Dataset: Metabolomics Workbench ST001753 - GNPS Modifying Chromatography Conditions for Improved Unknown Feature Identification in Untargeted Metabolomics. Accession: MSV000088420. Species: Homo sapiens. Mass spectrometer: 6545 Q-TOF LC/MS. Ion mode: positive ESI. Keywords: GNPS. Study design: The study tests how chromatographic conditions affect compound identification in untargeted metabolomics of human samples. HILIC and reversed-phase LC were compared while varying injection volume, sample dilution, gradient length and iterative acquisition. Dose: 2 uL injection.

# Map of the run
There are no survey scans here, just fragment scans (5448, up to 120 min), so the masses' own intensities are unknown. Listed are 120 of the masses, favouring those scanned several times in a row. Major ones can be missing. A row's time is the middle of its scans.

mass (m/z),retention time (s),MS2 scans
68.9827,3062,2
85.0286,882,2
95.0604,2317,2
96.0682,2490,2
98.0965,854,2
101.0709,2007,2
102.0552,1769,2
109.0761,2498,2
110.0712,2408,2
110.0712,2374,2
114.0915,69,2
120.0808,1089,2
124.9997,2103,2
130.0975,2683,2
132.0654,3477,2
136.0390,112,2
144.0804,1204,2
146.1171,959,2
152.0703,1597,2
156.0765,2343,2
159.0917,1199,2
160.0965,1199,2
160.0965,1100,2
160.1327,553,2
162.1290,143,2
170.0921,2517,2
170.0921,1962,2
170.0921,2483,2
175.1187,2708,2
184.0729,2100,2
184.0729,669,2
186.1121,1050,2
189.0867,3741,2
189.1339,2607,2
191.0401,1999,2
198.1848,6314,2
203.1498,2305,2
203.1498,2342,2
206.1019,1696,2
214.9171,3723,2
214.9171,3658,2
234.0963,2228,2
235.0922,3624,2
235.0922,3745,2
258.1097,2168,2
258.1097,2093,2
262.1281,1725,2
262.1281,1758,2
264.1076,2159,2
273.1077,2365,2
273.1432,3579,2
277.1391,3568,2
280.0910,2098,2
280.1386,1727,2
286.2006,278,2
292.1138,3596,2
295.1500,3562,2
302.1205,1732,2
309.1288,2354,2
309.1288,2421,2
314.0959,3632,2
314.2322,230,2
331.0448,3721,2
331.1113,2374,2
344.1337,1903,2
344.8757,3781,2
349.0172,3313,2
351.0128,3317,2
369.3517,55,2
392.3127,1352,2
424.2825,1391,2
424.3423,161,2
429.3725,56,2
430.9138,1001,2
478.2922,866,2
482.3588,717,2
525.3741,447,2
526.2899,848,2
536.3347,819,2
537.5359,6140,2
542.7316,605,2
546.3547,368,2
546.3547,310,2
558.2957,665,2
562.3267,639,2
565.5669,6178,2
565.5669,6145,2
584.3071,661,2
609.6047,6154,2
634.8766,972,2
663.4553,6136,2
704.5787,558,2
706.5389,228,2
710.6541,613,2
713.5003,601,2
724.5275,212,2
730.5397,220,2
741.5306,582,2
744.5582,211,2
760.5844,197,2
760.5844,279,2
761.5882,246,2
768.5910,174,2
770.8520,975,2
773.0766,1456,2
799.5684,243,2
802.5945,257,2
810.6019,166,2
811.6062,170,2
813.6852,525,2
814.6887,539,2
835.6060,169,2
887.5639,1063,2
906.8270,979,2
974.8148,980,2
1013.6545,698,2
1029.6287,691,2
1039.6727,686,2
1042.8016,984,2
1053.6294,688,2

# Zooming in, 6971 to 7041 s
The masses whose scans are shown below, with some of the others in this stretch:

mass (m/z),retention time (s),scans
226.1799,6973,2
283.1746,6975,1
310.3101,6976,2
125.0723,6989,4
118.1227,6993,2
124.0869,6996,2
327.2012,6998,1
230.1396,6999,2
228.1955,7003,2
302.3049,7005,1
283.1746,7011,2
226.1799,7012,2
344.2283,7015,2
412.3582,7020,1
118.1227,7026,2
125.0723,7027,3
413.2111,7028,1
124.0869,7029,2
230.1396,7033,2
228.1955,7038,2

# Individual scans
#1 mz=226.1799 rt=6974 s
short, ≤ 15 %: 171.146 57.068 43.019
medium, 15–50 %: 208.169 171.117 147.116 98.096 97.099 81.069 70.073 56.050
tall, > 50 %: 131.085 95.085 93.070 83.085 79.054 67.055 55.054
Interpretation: Composition C13H24NO2+; not identified further. Estimated probability 0.99.
Assigned peaks:
  55.054: C4H7+
  56.050: C3H6N+
  79.054: C6H7+
  83.085: C6H11+
  93.070: C7H9+
  95.085: C7H11+
  98.096: C6H12N+
  131.085: C10H11+
  147.116: C11H15+
  208.169: C13H22NO+

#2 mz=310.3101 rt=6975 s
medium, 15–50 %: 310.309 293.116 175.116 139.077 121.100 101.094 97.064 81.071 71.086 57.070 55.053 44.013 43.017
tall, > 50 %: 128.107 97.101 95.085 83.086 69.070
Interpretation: Composition C20H40NO+; not identified further. Estimated probability 0.98.
Assigned peaks:
  43.017: C2H3O+
  44.013: CH2NO+
  57.070: C4H9+
  69.070: C5H9+
  71.086: C5H11+
  83.086: C6H11+
  95.085: C7H11+
  97.101: C7H13+
  128.107: C7H14NO+
  310.309: precursor

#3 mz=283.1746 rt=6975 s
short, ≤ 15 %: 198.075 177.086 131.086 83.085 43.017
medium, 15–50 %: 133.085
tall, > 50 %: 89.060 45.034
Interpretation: Hexaethylene glycol, OCCOCCOCCOCCOCCOCCO or a close isomer (C12H26O7, [M+H]+). Estimated probability 0.95. Class: Organooxygen compounds.
Assigned peaks:
  43.017: C2H3O+
  45.034: C2H5O+
  89.060: C4H9O2+
  131.086: C10H11+
  133.085: C6H13O3+
Structure candidates for C12H26O7 [M+H]+, most likely first:
  Hexaethylene glycol, OCCOCCOCCOCCOCCOCCO: 48%
  none of these: 52%

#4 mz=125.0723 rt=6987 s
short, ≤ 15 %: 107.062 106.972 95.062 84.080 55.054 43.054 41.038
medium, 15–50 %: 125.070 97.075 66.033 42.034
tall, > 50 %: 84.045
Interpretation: Composition C6H9N2O+; not identified further. Estimated probability 0.92.
Assigned peaks:
  41.038: C3H5+
  42.034: C2H4N+
  43.054: C3H7+
  55.054: C4H7+
  66.033: C4H4N+
  84.045: C4H6NO+
  125.070: precursor

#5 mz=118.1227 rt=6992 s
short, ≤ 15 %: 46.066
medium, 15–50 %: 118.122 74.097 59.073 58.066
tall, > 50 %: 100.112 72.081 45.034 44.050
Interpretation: Putatively N,N-Diethylethanolamine (C6H15NO, [M+H]+): CCN(CC)CCO. Belongs to Organic nitrogen compounds > Organonitrogen compounds.
Assigned peaks:
  44.050: C2H6N+
  45.034: C2H5O+
  46.066: C2H8N+
  58.066: C3H8N+
  72.081: C4H10N+
  74.097: C4H12N+
  100.112: C6H14N+
  118.122: precursor

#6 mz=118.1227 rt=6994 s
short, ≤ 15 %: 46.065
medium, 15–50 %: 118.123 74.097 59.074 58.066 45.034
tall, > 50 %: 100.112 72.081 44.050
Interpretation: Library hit: N,N-Diethylethanolamine; C6H15NO; [M+H]+; C(O)CN(CC)CC. (Organic nitrogen compounds / Organonitrogen compounds).
Assigned peaks:
  44.050: C2H6N+
  45.034: C2H5O+
  46.065: C2H8N+
  58.066: C3H8N+
  72.081: C4H10N+
  74.097: C4H12N+
  100.112: C6H14N+
  118.123: precursor

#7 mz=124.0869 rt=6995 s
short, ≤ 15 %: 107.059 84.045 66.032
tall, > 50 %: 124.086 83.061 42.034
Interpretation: Composition C6H10N3+; not identified further. Possibly formed in the source. Estimated probability 1.00.
Assigned peaks:
  42.034: C2H4N+
  83.061: C4H7N2+
  107.059: C6H7N2+
  124.086: precursor

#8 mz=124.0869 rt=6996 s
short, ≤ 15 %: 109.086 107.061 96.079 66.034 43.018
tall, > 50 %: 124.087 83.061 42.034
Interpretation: Composition C6H10N3+; not identified further. Possibly formed in the source. Estimated probability 1.00.
Assigned peaks:
  42.034: C2H4N+
  66.034: C4H4N+
  83.061: C4H7N2+
  107.061: C6H7N2+
  124.087: precursor

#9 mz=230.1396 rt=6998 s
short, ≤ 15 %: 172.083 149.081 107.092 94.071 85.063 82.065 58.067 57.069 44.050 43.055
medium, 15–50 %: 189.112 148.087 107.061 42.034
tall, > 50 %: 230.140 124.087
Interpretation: Composition C12H16N5+; not identified further. Estimated probability 0.94. Class: Diazines.
Assigned peaks:
  42.034: C2H4N+
  44.050: C2H6N+
  57.069: C4H9+
  82.065: C5H8N+
  107.061: C6H7N2+
  124.087: C6H10N3+
  148.087: C8H10N3+
  189.112: C10H13N4+
  230.140: precursor

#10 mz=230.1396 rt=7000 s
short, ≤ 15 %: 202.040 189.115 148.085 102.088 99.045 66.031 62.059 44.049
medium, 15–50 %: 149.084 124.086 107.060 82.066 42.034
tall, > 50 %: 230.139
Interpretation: Composition C12H16N5+; not identified further. Estimated probability 0.94. Class: Diazines.
Assigned peaks:
  42.034: C2H4N+
  44.049: C2H6N+
  82.066: C5H8N+
  107.060: C6H7N2+
  124.086: C6H10N3+
  230.139: precursor

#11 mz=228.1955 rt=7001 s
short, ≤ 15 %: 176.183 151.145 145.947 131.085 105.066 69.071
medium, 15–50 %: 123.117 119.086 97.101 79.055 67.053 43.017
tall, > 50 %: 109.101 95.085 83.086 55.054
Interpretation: Composition C13H26NO2+; not identified further. Estimated probability 0.98.
Assigned peaks:
  43.017: C2H3O+
  55.054: C4H7+
  67.053: C5H7+
  83.086: C6H11+
  95.085: C7H11+
  97.101: C7H13+
  109.101: C8H13+
  119.086: C9H11+
  123.117: C9H15+

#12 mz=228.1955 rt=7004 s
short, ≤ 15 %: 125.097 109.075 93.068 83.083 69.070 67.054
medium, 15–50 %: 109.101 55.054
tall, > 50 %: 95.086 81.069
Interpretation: Composition C13H26NO2+; not identified further. Estimated probability 1.00.
Assigned peaks:
  55.054: C4H7+
  67.054: C5H7+
  69.070: C5H9+
  81.069: C6H9+
  95.086: C7H11+
  109.101: C8H13+

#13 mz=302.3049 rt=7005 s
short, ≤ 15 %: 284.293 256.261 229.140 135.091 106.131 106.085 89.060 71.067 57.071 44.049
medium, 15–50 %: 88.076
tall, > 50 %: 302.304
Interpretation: Composition C18H40NO2+; not identified further. Estimated probability 1.00.
Assigned peaks:
  44.049: C2H6N+
  88.076: C4H10NO+
  106.085: C4H12NO2+
  284.293: C18H38NO+
  302.304: precursor

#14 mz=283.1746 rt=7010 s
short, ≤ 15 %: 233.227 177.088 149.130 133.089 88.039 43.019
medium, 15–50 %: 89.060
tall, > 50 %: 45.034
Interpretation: Hexaethylene glycol, OCCOCCOCCOCCOCCOCCO or a close isomer (C12H26O7, [M+H]+). Estimated probability 0.95. Class: Organooxygen compounds.
Assigned peaks:
  43.019: C2H3O+
  45.034: C2H5O+
  89.060: C4H9O2+
Structure candidates for C12H26O7 [M+H]+, most likely first:
  Hexaethylene glycol, OCCOCCOCCOCCOCCOCCO: 48%
  none of these: 52%

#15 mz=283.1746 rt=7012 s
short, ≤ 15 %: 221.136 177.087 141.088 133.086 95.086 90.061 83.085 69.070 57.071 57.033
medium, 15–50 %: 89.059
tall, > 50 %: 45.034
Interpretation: Hexaethylene glycol, OCCOCCOCCOCCOCCOCCO or a close isomer (C12H26O7, [M+H]+). Estimated probability 0.93.
Assigned peaks:
  45.034: C2H5O+
  57.033: C3H5O+
  57.071: C4H9+
  69.070: C5H9+
  89.059: C4H9O2+
  95.086: C7H11+
  133.086: C6H13O3+
Structure candidates for C12H26O7 [M+H]+, most likely first:
  Hexaethylene glycol, OCCOCCOCCOCCOCCOCCO: 47%
  none of these: 53%

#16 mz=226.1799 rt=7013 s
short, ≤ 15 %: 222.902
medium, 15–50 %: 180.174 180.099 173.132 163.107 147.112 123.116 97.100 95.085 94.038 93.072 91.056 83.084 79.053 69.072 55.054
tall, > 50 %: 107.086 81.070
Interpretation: Composition C13H24NO2+; not identified further. Estimated probability 0.96.
Assigned peaks:
  55.054: C4H7+
  79.053: C6H7+
  81.070: C6H9+
  95.085: C7H11+
  97.100: C7H13+
  107.086: C8H11+
  123.116: C9H15+
  173.132: C13H17+
  180.174: C12H22N+

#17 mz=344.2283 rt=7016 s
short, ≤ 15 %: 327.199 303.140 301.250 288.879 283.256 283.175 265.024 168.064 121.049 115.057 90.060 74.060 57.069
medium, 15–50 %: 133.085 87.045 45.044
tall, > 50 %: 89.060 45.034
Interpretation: heptaethylene glycol, OCCOCCOCCOCCOCCOCCOCCO; C14H30O8, [M+NH4]+. No standard was run. Estimated probability 0.94.
Assigned peaks:
  45.034: C2H5O+
  57.069: C4H9+
  89.060: C4H9O2+
  133.085: C6H13O3+
  283.175: C12H27O7+
  327.199: C14H31O8+
Structure candidates for C14H30O8 [M+NH4]+, most likely first:
  heptaethylene glycol, OCCOCCOCCOCCOCCOCCOCCO: 94%
  none of these: 6%

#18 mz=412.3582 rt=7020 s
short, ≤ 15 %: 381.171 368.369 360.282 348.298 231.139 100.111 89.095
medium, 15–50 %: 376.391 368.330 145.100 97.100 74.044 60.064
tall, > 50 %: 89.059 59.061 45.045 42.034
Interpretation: Fragments with one fitting formula: 89.059 C4H9O2+, 59.061 C2H7N2+, 42.034 C2H4N+. Often a marker: 89.059 (polyethylene glycol unit); isomers are possible. Formula: undetermined. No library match.

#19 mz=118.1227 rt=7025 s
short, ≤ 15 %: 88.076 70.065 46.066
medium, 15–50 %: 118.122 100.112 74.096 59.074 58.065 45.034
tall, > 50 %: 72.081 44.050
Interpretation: N,N-Diethylethanolamine, C6H15NO, [M+H]+, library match (level 2). SMILES C(O)CN(CC)CC. Compound class: Organonitrogen compounds.
Assigned peaks:
  44.050: C2H6N+
  45.034: C2H5O+
  46.066: C2H8N+
  58.065: C3H8N+
  70.065: C4H8N+
  72.081: C4H10N+
  74.096: C4H12N+
  100.112: C6H14N+
  118.122: precursor

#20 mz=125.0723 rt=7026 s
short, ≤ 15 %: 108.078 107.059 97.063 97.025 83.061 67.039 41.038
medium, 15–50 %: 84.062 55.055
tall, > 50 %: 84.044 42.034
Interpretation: Composition C6H9N2O+; not identified further. Estimated probability 0.91.
Assigned peaks:
  42.034: C2H4N+
  55.055: C4H7+
  83.061: C4H7N2+
  84.044: C4H6NO+

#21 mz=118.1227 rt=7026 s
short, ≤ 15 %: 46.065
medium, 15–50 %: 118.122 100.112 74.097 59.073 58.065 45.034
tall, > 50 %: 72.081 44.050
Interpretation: C6H15NO, seen as [M+H]+. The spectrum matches N,N-Diethylethanolamine, CCN(CC)CCO (MSI level 2).
Assigned peaks:
  44.050: C2H6N+
  45.034: C2H5O+
  46.065: C2H8N+
  58.065: C3H8N+
  72.081: C4H10N+
  74.097: C4H12N+
  100.112: C6H14N+
  118.122: precursor

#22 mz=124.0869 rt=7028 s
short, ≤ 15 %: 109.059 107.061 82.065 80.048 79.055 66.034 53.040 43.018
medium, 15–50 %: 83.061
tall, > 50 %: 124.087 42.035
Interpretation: Composition C6H10N3+; not identified further. Estimated probability 1.00.
Assigned peaks:
  42.035: C2H4N+
  66.034: C4H4N+
  82.065: C5H8N+
  83.061: C4H7N2+
  107.061: C6H7N2+
  124.087: precursor

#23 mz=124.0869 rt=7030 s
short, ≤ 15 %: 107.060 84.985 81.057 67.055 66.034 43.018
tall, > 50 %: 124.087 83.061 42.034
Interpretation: Composition C6H10N3+; not identified further. Possibly formed in the source. Estimated probability 1.00.
Assigned peaks:
  42.034: C2H4N+
  66.034: C4H4N+
  67.055: C5H7+
  83.061: C4H7N2+
  107.060: C6H7N2+
  124.087: precursor

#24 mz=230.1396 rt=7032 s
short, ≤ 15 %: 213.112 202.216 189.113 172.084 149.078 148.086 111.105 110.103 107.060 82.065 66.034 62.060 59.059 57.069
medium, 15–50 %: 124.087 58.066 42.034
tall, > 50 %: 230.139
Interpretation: Composition C12H16N5+; not identified further. Estimated probability 0.94.
Assigned peaks:
  42.034: C2H4N+
  57.069: C4H9+
  59.059: C2H7N2+
  66.034: C4H4N+
  82.065: C5H8N+
  107.060: C6H7N2+
  124.087: C6H10N3+
  148.086: C8H10N3+
  189.113: C10H13N4+
  213.112: C12H13N4+
  230.139: precursor

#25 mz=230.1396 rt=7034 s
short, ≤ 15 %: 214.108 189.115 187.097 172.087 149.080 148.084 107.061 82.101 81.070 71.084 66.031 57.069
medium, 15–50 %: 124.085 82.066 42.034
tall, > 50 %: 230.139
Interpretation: C12H16N5+; most likely C12H15N5 as [M+H]+. No structure assigned. Estimated probability 0.91. Class: Diazines.
Assigned peaks:
  42.034: C2H4N+
  57.069: C4H9+
  81.070: C6H9+
  82.066: C5H8N+
  107.061: C6H7N2+
  172.087: C10H10N3+
  187.097: C10H11N4+
  230.139: precursor
Structure candidates for C12H15N5 [M+H]+, most likely first:
  Cc1cc(Nc2cc(C)nc(C)n2)nc(C)n1: 21%
  Cc1cc(C)nc(Nc2nc(C)cc(C)n2)n1: 19%
  none of these: 60%

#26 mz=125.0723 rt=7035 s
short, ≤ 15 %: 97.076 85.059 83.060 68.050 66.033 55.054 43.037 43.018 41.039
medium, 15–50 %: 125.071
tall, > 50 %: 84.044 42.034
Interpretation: Composition C6H9N2O+; not identified further. Estimated probability 0.91.
Assigned peaks:
  41.039: C3H5+
  42.034: C2H4N+
  43.018: C2H3O+
  66.033: C4H4N+
  68.050: C4H6N+
  83.060: C4H7N2+
  84.044: C4H6NO+
  97.076: C5H9N2+
  125.071: precursor

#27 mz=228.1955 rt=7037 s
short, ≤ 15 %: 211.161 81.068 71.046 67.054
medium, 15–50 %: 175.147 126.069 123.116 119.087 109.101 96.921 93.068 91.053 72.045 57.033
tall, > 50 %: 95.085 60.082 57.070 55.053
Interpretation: Composition C13H26NO2+; not identified further. Estimated probability 0.98.
Assigned peaks:
  55.053: C4H7+
  57.033: C3H5O+
  57.070: C4H9+
  67.054: C5H7+
  72.045: C3H6NO+
  91.053: C7H7+
  95.085: C7H11+
  109.101: C8H13+
  123.116: C9H15+
  175.147: C13H19+

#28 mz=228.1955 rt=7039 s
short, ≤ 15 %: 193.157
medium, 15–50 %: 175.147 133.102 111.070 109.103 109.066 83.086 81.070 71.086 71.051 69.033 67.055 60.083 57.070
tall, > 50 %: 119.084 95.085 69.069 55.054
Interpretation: Composition C13H26NO2+; not identified further. Estimated probability 0.99.
Assigned peaks:
  55.054: C4H7+
  57.070: C4H9+
  67.055: C5H7+
  69.033: C4H5O+
  71.086: C5H11+
  81.070: C6H9+
  83.086: C6H11+
  95.085: C7H11+
  175.147: C13H19+
  193.157: C13H21O+

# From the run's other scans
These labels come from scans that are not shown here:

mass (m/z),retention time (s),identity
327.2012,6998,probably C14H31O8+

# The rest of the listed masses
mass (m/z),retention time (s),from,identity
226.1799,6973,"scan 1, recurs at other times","C13H24NO2+ (perhaps background, or a peak's tail)"
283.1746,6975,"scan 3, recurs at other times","Hexaethylene glycol or an isomer, C12H26O7 [M+H]+, usually a lab contaminant (perhaps background, or a peak's tail)"
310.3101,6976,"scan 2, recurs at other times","C20H40NO+ (perhaps background, or a peak's tail)"
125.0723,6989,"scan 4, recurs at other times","C6H9N2O+ (perhaps background, or a peak's tail)"
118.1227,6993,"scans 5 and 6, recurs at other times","putatively N,N-Diethylethanolamine, C6H15NO [M+H]+, usually a lab contaminant (perhaps background, or a peak's tail)"
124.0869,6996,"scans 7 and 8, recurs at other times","C6H10N3+ (perhaps background, or a peak's tail)"
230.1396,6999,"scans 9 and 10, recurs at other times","C12H16N5+ (perhaps background, or a peak's tail)"
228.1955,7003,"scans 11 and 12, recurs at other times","C13H26NO2+ (perhaps background, or a peak's tail)"
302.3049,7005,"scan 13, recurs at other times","C18H40NO2+ (perhaps background, or a peak's tail)"
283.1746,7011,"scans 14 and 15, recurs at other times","Hexaethylene glycol or an isomer, C12H26O7 [M+H]+, usually a lab contaminant (perhaps background, or a peak's tail)"
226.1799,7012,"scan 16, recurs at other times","C13H24NO2+ (perhaps background, or a peak's tail)"
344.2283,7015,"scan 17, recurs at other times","heptaethylene glycol, C14H30O8 [M+NH4]+, usually a lab contaminant (perhaps background, or a peak's tail)"
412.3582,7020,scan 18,unknown
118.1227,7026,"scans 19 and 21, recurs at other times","putatively N,N-Diethylethanolamine, C6H15NO [M+H]+, usually a lab contaminant (perhaps background, or a peak's tail)"
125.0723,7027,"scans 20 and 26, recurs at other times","C6H9N2O+ (perhaps background, or a peak's tail)"
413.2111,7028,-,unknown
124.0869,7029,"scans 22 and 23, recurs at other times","C6H10N3+ (perhaps background, or a peak's tail)"
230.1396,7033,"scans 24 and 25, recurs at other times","probably C12H15N5 [M+H]+ (perhaps background, or a peak's tail)"
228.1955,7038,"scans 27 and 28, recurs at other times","C13H26NO2+ (perhaps background, or a peak's tail)"